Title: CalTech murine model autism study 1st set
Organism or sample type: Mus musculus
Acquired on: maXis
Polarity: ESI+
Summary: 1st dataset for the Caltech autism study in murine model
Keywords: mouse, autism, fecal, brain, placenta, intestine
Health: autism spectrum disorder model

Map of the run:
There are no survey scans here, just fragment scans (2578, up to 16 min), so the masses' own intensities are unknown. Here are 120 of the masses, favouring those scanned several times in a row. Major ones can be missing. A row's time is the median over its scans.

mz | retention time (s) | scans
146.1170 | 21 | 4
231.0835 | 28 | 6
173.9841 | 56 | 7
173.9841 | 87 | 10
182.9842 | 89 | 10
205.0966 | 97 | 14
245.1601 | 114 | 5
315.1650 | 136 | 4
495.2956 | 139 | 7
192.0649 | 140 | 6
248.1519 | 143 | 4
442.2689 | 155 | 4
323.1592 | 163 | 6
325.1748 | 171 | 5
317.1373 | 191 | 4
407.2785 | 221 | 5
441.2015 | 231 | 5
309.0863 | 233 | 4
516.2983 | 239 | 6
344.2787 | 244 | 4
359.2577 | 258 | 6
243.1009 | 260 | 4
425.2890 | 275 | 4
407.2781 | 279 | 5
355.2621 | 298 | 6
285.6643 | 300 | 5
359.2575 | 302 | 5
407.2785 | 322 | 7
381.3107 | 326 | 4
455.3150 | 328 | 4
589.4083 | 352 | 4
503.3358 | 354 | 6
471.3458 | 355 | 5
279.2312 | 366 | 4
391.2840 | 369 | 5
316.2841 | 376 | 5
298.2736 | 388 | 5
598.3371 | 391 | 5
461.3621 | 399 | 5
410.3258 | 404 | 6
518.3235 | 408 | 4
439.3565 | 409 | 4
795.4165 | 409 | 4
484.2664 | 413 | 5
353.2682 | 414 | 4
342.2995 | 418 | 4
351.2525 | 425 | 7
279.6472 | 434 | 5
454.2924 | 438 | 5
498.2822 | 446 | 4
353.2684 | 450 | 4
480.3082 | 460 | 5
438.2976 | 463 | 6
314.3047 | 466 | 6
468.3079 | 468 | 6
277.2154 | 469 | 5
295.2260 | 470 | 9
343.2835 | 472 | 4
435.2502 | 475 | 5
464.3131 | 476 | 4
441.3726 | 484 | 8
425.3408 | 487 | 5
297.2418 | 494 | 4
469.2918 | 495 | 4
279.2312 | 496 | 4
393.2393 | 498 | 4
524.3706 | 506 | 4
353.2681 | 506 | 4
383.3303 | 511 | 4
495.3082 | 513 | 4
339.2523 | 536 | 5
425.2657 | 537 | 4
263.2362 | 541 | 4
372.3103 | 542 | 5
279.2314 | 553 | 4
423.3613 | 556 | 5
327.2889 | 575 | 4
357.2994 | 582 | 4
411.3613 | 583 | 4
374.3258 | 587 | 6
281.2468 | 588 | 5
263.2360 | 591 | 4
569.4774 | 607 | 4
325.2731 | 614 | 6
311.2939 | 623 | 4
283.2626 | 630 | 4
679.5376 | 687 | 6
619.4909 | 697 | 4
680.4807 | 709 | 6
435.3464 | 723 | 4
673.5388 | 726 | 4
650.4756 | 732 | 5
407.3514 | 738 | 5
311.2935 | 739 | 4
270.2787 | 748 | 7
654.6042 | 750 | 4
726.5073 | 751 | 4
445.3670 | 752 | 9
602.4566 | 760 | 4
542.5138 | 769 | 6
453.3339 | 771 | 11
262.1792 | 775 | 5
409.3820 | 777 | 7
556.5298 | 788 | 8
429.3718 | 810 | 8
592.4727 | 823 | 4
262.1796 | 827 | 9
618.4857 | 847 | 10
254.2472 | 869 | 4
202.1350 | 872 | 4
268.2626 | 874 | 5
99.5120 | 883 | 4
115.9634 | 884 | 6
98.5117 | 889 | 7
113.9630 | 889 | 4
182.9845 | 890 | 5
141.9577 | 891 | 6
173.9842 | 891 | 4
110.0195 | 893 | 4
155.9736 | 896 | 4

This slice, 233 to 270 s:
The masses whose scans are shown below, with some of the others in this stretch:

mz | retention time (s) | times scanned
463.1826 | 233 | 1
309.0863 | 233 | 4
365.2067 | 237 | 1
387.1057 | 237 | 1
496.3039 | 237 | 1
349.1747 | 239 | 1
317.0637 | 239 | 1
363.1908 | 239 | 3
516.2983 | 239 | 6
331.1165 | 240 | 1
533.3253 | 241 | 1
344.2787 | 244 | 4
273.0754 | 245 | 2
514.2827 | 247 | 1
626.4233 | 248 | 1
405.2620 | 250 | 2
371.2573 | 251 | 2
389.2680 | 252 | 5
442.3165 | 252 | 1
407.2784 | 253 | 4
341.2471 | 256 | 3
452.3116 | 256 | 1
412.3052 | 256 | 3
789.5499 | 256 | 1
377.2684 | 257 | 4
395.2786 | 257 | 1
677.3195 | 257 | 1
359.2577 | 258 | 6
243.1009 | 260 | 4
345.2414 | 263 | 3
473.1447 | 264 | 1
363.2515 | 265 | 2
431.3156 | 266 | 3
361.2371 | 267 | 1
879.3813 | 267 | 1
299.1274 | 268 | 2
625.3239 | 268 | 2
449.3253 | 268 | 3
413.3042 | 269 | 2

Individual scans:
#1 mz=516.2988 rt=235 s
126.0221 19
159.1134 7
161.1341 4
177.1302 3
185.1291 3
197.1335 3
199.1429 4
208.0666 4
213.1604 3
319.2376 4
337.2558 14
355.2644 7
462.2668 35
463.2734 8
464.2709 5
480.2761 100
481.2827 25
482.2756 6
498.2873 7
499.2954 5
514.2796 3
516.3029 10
Formula C26H45NO7S, ion [M+H]+. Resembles taurohyocholic acid (CC(CCC(=O)NCCS(=O)(=O)O)C1CCC2C3C(O)C(O)C4CC(O)CCC4(C)C3CCC12C) but not peak for peak; possibly an isomer.
Fragment ions: m/z 126.0221 C2H8NO3S+; m/z 355.2644 C21H39O2S+; m/z 462.2668 C26H40NO4S+ (3 H2O lost); m/z 480.2761 C26H42NO5S+ (2 H2O lost); m/z 481.2827 C26H43NO5S+•; m/z 498.2873 C26H44NO6S+ (H2O lost)

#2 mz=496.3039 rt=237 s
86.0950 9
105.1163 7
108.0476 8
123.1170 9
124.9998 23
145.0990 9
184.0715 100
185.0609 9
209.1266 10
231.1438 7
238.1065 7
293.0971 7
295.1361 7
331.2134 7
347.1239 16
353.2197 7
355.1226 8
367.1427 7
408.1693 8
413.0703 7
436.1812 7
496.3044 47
Tentatively the lipid PC 15:0 (C23H46NO8P, [M+H]+). This scan alone may not settle the call. Estimated probability 0.60.
Fragment ions: m/z 123.1170 C9H15+; m/z 124.9998 C2H6O4P+; m/z 184.0715 C5H15NO4P+; m/z 238.1065 C12H16NO4+; m/z 496.3044 C23H47NO8P+ precursor

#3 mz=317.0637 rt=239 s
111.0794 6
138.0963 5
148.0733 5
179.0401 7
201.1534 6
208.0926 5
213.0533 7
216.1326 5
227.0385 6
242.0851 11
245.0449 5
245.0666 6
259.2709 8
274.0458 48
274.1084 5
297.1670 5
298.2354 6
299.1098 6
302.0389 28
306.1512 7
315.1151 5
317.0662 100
Formula candidates: C10H14N4O6P+, score 0.10.

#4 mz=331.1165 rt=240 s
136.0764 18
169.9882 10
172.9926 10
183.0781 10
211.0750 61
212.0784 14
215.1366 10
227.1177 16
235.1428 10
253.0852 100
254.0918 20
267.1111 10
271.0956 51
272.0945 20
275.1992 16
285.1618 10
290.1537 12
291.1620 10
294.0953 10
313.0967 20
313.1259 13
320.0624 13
Ion formula probably C18H19O6+. Estimated probability 0.88.
Fragment ions: m/z 211.0750 C14H11O2+; m/z 253.0852 C16H13O3+ (C2H6O3 lost); m/z 254.0918 C16H14O3+•; m/z 271.0956 C16H15O4+ (C2H4O2 lost)

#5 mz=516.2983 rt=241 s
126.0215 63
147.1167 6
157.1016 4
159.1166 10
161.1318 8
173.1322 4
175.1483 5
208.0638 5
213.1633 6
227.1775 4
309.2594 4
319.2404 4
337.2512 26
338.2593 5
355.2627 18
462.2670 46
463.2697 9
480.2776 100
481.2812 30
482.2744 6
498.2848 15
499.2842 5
[M+H]+ of C26H45NO7S: taurohyocholic acid, CC(CCC(=O)NCCS(=O)(=O)O)C1CCC2C3C(O)C(O)C4CC(O)CCC4(C)C3CCC12C, or an isomer much like it. Estimated probability 0.94. Class: Steroids and steroid derivatives.
Ranked candidates for C26H45NO7S [M+H]+: 0.28 taurohyocholic acid, CC(CCC(=O)NCCS(=O)(=O)O)C1CCC2C3C(O)C(O)C4CC(O)CCC4(C)C3CCC12C; 0.07 CC(CCC(=O)NCCS(=O)(=O)O)C1CCC2C3CC(O)C4CC(O)CCC4(C)C3CC(O)C12C; 0.05 CC(CCC(=O)NCCS(=O)(=O)O)C1CCC2C3(O)CCC4CC(O)CCC4(C)C3CC(O)C12C; 0.60 other
Fragment ions: m/z 126.0215 C2H8NO3S+; m/z 147.1167 C11H15+; m/z 159.1166 C12H15+; m/z 161.1318 C12H17+; m/z 173.1322 C13H17+; m/z 175.1483 C13H19+; m/z 208.0638 C7H14NO4S+; m/z 213.1633 C16H21+; m/z 227.1775 C17H23+; m/z 319.2404 C24H31+; m/z 337.2512 C24H33O+; m/z 355.2627 C24H35O2+; m/z 462.2670 C26H40NO4S+ (3 H2O lost); m/z 480.2776 C26H42NO5S+ (2 H2O lost); m/z 498.2848 C26H44NO6S+ (H2O lost)

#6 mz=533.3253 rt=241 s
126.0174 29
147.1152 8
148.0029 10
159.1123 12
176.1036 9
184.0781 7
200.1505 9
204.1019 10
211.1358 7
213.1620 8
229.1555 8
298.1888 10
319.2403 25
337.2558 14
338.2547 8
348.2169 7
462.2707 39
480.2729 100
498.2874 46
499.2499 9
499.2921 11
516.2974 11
Comes out with scan 5, and together they fit one molecule, C26H45NO7S, as [M+H]+ there and [M+NH4]+ here. The ion is then C26H49N2O7S+.

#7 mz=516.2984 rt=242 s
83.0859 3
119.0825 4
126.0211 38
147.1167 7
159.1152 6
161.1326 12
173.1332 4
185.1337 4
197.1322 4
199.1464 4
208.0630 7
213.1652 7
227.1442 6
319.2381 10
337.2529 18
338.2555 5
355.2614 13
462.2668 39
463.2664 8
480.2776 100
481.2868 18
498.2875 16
[M+H]+ of C26H45NO7S: taurohyocholic acid, CC(CCC(=O)NCCS(=O)(=O)O)C1CCC2C3C(O)C(O)C4CC(O)CCC4(C)C3CCC12C, or an isomer much like it. Estimated probability 0.93.
Ranked candidates for C26H45NO7S [M+H]+: 0.28 taurohyocholic acid, CC(CCC(=O)NCCS(=O)(=O)O)C1CCC2C3C(O)C(O)C4CC(O)CCC4(C)C3CCC12C; 0.07 CC(CCC(=O)NCCS(=O)(=O)O)C1CCC2C3CC(O)C4CC(O)CCC4(C)C3CC(O)C12C; 0.05 CC(CCC(=O)NCCS(=O)(=O)O)C1CCC2C3(O)CCC4CC(O)CCC4(C)C3CC(O)C12C; 0.60 other
Fragment ions: m/z 126.0211 C2H8NO3S+; m/z 147.1167 C11H15+; m/z 159.1152 C12H15+; m/z 161.1326 C12H17+; m/z 197.1322 C15H17+; m/z 199.1464 C15H19+; m/z 208.0630 C7H14NO4S+; m/z 355.2614 C24H35O2+; m/z 462.2668 C26H40NO4S+ (3 H2O lost); m/z 480.2776 C26H42NO5S+ (2 H2O lost); m/z 498.2875 C26H44NO6S+ (H2O lost)

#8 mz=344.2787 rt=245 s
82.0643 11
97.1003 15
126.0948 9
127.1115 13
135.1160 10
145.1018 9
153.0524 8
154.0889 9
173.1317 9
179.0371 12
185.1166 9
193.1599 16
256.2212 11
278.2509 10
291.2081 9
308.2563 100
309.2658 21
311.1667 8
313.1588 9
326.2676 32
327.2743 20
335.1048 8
The ion is C19H38NO4+. Estimated probability 0.99.
Fragment ions: m/z 82.0643 C5H8N+; m/z 97.1003 C7H13+; m/z 127.1115 C8H15O+; m/z 135.1160 C10H15+; m/z 173.1317 C13H17+; m/z 185.1166 C10H17O3+; m/z 308.2563 C19H34NO2+ (2 H2O lost); m/z 326.2676 C19H36NO3+ (H2O lost)

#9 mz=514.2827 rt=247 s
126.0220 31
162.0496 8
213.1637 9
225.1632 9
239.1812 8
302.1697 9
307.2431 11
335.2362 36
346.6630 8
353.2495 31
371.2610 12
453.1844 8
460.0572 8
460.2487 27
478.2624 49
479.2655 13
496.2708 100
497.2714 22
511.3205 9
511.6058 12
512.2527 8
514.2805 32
Likely formula C26H43NO7S ([M+H]+, ion C26H44NO7S+). Estimated probability 0.93.
Ranked candidates for C26H43NO7S [M+H]+: 0.20 7-oxo-taurodeoxycholate, CC(CCC(=O)NCCS(=O)(=O)O)C1CCC2C3C(=O)CC4CC(O)CCC4(C)C3CC(O)C12C; 0.80 other
Fragment ions: m/z 126.0220 C2H8NO3S+; m/z 213.1637 C16H21+; m/z 225.1632 C17H21+; m/z 239.1812 C15H27S+; m/z 307.2431 C20H35S+; m/z 335.2362 C24H31O+; m/z 353.2495 C21H37O2S+; m/z 371.2610 C21H39O3S+; m/z 460.2487 C26H38NO4S+ (3 H2O lost); m/z 496.2708 C26H42NO6S+ (H2O lost); m/z 514.2805 C26H44NO7S+ precursor

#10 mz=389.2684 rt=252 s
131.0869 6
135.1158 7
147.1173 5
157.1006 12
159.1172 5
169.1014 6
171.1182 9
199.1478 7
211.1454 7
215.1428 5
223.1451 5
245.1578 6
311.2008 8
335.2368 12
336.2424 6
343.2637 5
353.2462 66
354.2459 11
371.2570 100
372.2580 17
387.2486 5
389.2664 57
The ion is C24H37O4+. Estimated probability 1.00.
Ranked candidates: 0.04 3beta-Hydroxy-11-oxo-5beta-chol-8-en-24-oic Acid, CC(CCC(=O)O)C1CCC2C3=C(C(=O)CC21C)C1(C)CCC(O)CC1CC3 as [M+H]+; 0.04 3,12-Diketocholanic acid, CC(CCC(=O)O)C1CCC2C3CCC4CC(=O)CCC4(C)C3CC(=O)C12C as [M+H]+; 0.03 3beta,7alpha,12alpha-Trihydroxychol-5-en-24-oic Acid, CC(CCC(=O)O)C1CCC2C3C(O)C=C4CC(O)CCC4(C)C3CC(O)C12C as [M+H-H2O]+; 0.89 other
Fragment ions: m/z 135.1158 C10H15+; m/z 157.1006 C12H13+; m/z 169.1014 C13H13+; m/z 199.1478 C15H19+; m/z 215.1428 C15H19O+; m/z 335.2368 C24H31O+ (3 H2O lost); m/z 353.2462 C24H33O2+ (2 H2O lost); m/z 371.2570 C24H35O3+ (H2O lost); m/z 389.2664 C24H37O4+ precursor

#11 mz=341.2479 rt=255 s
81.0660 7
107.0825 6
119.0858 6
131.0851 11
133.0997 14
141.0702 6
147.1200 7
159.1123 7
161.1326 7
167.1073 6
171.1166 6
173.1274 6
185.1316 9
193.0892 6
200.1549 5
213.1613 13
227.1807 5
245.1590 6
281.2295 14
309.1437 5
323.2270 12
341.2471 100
The ion is C23H33O2+. This scan alone may not settle the call.

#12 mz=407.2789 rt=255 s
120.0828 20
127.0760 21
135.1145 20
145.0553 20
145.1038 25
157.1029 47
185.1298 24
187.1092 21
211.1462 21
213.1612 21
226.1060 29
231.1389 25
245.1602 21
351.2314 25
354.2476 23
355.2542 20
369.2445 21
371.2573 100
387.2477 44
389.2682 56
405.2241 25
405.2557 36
Ion formula probably C24H39O5+. Some main peaks are unassigned, so the spectrum may be mixed.

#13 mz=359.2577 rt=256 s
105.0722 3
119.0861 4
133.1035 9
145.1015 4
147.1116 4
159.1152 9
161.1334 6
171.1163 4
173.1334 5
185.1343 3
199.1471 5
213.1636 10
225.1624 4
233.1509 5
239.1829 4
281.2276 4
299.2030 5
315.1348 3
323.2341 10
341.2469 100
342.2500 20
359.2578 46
Likely formula C23H34O3 ([M+H]+, ion C23H35O3+). This scan alone may not settle the call. Estimated probability 0.76.
Ranked candidates for C23H38O5 [M+H-2H2O]+: 0.12 Norcholic acid, CC(CC(=O)O)C1CCC2C3C(O)CC4CC(O)CCC4(C)C3CC(O)C12C; 0.88 other
Fragment ions: m/z 145.1015 C11H13+; m/z 159.1152 C12H15+; m/z 171.1163 C13H15+; m/z 199.1471 C15H19+; m/z 213.1636 C16H21+; m/z 341.2469 C23H33O2+ (H2O lost); m/z 359.2578 C23H35O3+ precursor

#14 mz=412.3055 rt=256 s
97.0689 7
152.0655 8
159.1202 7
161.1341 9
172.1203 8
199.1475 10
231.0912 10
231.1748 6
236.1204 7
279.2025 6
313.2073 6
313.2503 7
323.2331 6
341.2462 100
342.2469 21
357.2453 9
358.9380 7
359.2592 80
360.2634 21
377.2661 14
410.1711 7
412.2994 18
The ion is C23H42NO5+.

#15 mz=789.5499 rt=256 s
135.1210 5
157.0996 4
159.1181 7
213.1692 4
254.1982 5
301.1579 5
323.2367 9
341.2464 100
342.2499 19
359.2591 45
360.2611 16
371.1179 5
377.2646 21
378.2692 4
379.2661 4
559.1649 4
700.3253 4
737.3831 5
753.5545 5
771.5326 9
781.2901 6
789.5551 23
Ion formula probably C46H77O10+. Another ion of the same compound would help confirm this.

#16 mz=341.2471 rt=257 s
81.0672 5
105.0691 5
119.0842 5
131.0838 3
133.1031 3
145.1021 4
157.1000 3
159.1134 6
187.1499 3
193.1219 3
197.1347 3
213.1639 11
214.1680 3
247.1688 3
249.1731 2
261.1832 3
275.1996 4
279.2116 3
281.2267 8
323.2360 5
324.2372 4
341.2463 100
The ion is C23H33O2+.

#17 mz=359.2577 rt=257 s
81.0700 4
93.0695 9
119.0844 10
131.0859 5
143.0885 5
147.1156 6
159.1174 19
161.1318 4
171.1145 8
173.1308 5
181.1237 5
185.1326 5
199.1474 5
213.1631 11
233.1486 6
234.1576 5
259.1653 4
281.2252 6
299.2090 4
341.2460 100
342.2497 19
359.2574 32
The ion is C23H35O3+. Estimated probability 0.99.
Fragment ions: m/z 93.0695 C7H9+; m/z 119.0844 C9H11+; m/z 131.0859 C10H11+; m/z 147.1156 C11H15+; m/z 161.1318 C12H17+; m/z 173.1308 C13H17+; m/z 185.1326 C14H17+; m/z 199.1474 C15H19+; m/z 213.1631 C16H21+; m/z 281.2252 C21H29+ (C2H6O3 lost); m/z 341.2460 C23H33O2+ (H2O lost); m/z 359.2574 C23H35O3+ precursor

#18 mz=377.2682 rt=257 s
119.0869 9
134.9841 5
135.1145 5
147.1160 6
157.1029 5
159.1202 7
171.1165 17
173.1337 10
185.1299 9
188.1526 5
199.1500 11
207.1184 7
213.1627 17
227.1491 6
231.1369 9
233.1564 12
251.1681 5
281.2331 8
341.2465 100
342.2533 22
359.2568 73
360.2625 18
Likely formula C23H36O4 ([M+H]+, ion C23H37O4+). Estimated probability 0.77.
Fragment ions: m/z 147.1160 C11H15+; m/z 171.1165 C13H15+; m/z 213.1627 C16H21+; m/z 231.1369 C15H19O2+; m/z 341.2465 C23H33O2+ (2 H2O lost); m/z 342.2533 C23H34O2+•; m/z 359.2568 C23H35O3+ (H2O lost)

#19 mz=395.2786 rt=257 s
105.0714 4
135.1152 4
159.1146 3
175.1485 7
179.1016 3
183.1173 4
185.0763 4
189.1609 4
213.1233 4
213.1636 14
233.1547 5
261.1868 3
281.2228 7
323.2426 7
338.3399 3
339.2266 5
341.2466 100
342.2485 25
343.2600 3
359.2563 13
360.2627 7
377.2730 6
Likely formula C23H38O5 ([M+H]+, ion C23H39O5+). Estimated probability 0.94.
Ranked candidates for C23H38O5 [M+H]+: 0.07 Butaprost (free acid), CCCC1(C(O)CC=CC2C(O)CC(=O)C2CCCCCCC(=O)O)CCC1; 0.05 Norhyocholic acid, CC(CC(=O)O)C1CCC2C3C(O)C(O)C4CC(O)CCC4(C)C3CCC12C; 0.04 CC12CCC(O)CC1CC(O)C1C2CC(O)C2(C)C(CCCC(=O)O)CCC12; 0.84 other
Fragment ions: m/z 213.1636 C16H21+; m/z 341.2466 C23H33O2+ (3 H2O lost); m/z 359.2563 C23H35O3+ (2 H2O lost)

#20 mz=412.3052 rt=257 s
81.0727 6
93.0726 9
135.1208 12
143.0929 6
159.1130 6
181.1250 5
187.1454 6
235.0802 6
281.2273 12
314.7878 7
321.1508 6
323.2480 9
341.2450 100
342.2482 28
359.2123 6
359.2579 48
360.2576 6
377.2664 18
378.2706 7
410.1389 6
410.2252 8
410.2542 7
Appears at about the same time as scan 19, and the two masses fit one molecule, C23H38O5, as [M+H]+ there and [M+NH4]+ here. So this ion is probably C23H42NO5+.
Ranked candidates for C23H38O5 [M+NH4]+: 0.22 Norcholic acid, CC(CC(=O)O)C1CCC2C3C(O)CC4CC(O)CCC4(C)C3CC(O)C12C; 0.04 Noravicholic acid, CC(CC(=O)O)C1C(O)CC2C3C(O)CC4CC(O)CCC4(C)C3CCC21C; 0.74 other
Fragment ions: m/z 341.2450 C23H33O2+; m/z 359.2579 C23H35O3+ (2 H2O + NH3 lost); m/z 377.2664 C23H37O4+ (H2O + NH3 lost)

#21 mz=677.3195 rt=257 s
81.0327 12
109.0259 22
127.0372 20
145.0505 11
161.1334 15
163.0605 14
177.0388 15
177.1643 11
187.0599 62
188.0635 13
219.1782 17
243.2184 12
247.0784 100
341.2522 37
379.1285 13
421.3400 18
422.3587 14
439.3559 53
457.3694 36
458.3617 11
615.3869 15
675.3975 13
By mass alone: 145.0505 C7H5N4+.

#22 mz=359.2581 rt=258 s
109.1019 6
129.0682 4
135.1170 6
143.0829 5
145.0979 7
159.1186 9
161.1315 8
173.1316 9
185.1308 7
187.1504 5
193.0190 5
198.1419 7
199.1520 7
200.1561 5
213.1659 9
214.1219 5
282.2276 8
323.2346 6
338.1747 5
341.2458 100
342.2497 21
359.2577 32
Comes out with scan 18, and together they fit one molecule, C23H36O4, as [M+H]+ there and [M+H-H2O]+ here. That would make the ion C23H35O3+.
Ranked candidates for C23H38O5 [M+H-2H2O]+: 0.15 Norcholic acid, CC(CC(=O)O)C1CCC2C3C(O)CC4CC(O)CCC4(C)C3CC(O)C12C; 0.85 other
Fragment ions: m/z 135.1170 C10H15+; m/z 161.1315 C12H17+; m/z 173.1316 C13H17+; m/z 185.1308 C14H17+; m/z 323.2346 C23H31O+ (2 H2O lost); m/z 341.2458 C23H33O2+ (H2O lost); m/z 359.2577 C23H35O3+ precursor

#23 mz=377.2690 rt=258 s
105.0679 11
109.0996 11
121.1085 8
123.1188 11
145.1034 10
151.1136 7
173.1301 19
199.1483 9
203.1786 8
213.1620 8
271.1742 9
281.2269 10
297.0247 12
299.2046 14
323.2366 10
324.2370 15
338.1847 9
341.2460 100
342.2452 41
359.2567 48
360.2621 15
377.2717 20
Elutes with scan 19, and the two masses fit one molecule, C23H38O5, as [M+H]+ there and [M+H-H2O]+ here. The ion is then C23H37O4+.
Fragment ions: m/z 203.1786 C15H23+; m/z 213.1620 C16H21+; m/z 323.2366 C23H31O+ (3 H2O lost); m/z 341.2460 C23H33O2+ (2 H2O lost); m/z 359.2567 C23H35O3+ (H2O lost)

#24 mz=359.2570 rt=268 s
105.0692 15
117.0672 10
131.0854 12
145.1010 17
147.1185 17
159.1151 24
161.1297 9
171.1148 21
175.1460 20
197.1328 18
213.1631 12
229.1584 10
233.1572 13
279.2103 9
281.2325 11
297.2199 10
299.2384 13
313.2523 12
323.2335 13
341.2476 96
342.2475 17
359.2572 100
Comes out with scan 18, and together they fit one molecule, C23H36O4, as [M+H]+ there and [M+H-H2O]+ here. That would make the ion C23H35O3+.

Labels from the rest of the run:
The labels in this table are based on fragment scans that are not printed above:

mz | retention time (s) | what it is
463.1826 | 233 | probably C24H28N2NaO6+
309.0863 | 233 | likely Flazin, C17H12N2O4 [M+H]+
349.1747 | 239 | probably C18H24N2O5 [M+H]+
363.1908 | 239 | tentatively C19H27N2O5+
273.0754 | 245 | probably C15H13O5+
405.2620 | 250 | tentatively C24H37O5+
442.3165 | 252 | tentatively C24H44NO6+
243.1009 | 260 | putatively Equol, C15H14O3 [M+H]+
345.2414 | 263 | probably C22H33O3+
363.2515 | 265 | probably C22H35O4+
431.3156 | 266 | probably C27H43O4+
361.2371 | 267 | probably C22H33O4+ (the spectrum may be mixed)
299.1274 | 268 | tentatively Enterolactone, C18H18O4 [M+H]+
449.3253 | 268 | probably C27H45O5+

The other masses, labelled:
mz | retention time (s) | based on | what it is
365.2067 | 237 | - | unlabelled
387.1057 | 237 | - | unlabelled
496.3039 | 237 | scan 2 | tentatively PC 15:0, C23H46NO8P [M+H]+
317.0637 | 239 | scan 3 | unlabelled
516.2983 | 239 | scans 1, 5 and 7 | taurohyocholic acid or an isomer, C26H45NO7S [M+H]+
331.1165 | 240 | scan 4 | tentatively C18H19O6+
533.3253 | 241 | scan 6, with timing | probably [M+NH4]+ of the molecule that gives 516.2983 (taurohyocholic acid or an isomer)
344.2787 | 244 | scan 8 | C19H38NO4+
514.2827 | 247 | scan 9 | probably C26H43NO7S [M+H]+
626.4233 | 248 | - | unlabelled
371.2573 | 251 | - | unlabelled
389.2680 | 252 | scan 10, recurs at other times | C24H37O4+ (perhaps background, or a peak's tail)
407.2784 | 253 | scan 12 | tentatively C24H39O5+ (the spectrum may be mixed)
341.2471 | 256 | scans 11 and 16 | probably C23H33O2+
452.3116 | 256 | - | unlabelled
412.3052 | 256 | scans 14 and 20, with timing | probably [M+NH4]+ of the molecule that gives 395.2786 (C23H38O5)
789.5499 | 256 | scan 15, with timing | probably [2M+H]+ of the molecule that gives 395.2786 (C23H38O5)
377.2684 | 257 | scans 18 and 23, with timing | probably [M+H-H2O]+ of the molecule that gives 395.2786 (C23H38O5)
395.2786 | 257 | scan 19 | probably C23H38O5 [M+H]+
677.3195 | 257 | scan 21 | unlabelled
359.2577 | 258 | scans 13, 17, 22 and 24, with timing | probably [M+H-2H2O]+ of the molecule that gives 395.2786 (C23H38O5)
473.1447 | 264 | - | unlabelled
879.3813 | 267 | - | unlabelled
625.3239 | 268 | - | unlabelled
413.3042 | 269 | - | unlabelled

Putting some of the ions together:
- At 239 s, 2 masses probably come from one molecule, taurohyocholic acid or an isomer (C26H45NO7S): 516.2983 [M+H]+ and 533.3253 [M+NH4]+.
- At 257 s, 5 masses probably come from one molecule, C23H38O5: 395.2786 [M+H]+, 412.3052 [M+NH4]+, 377.2684 [M+H-H2O]+, 359.2577 [M+H-2H2O]+ and 789.5499 [2M+H]+.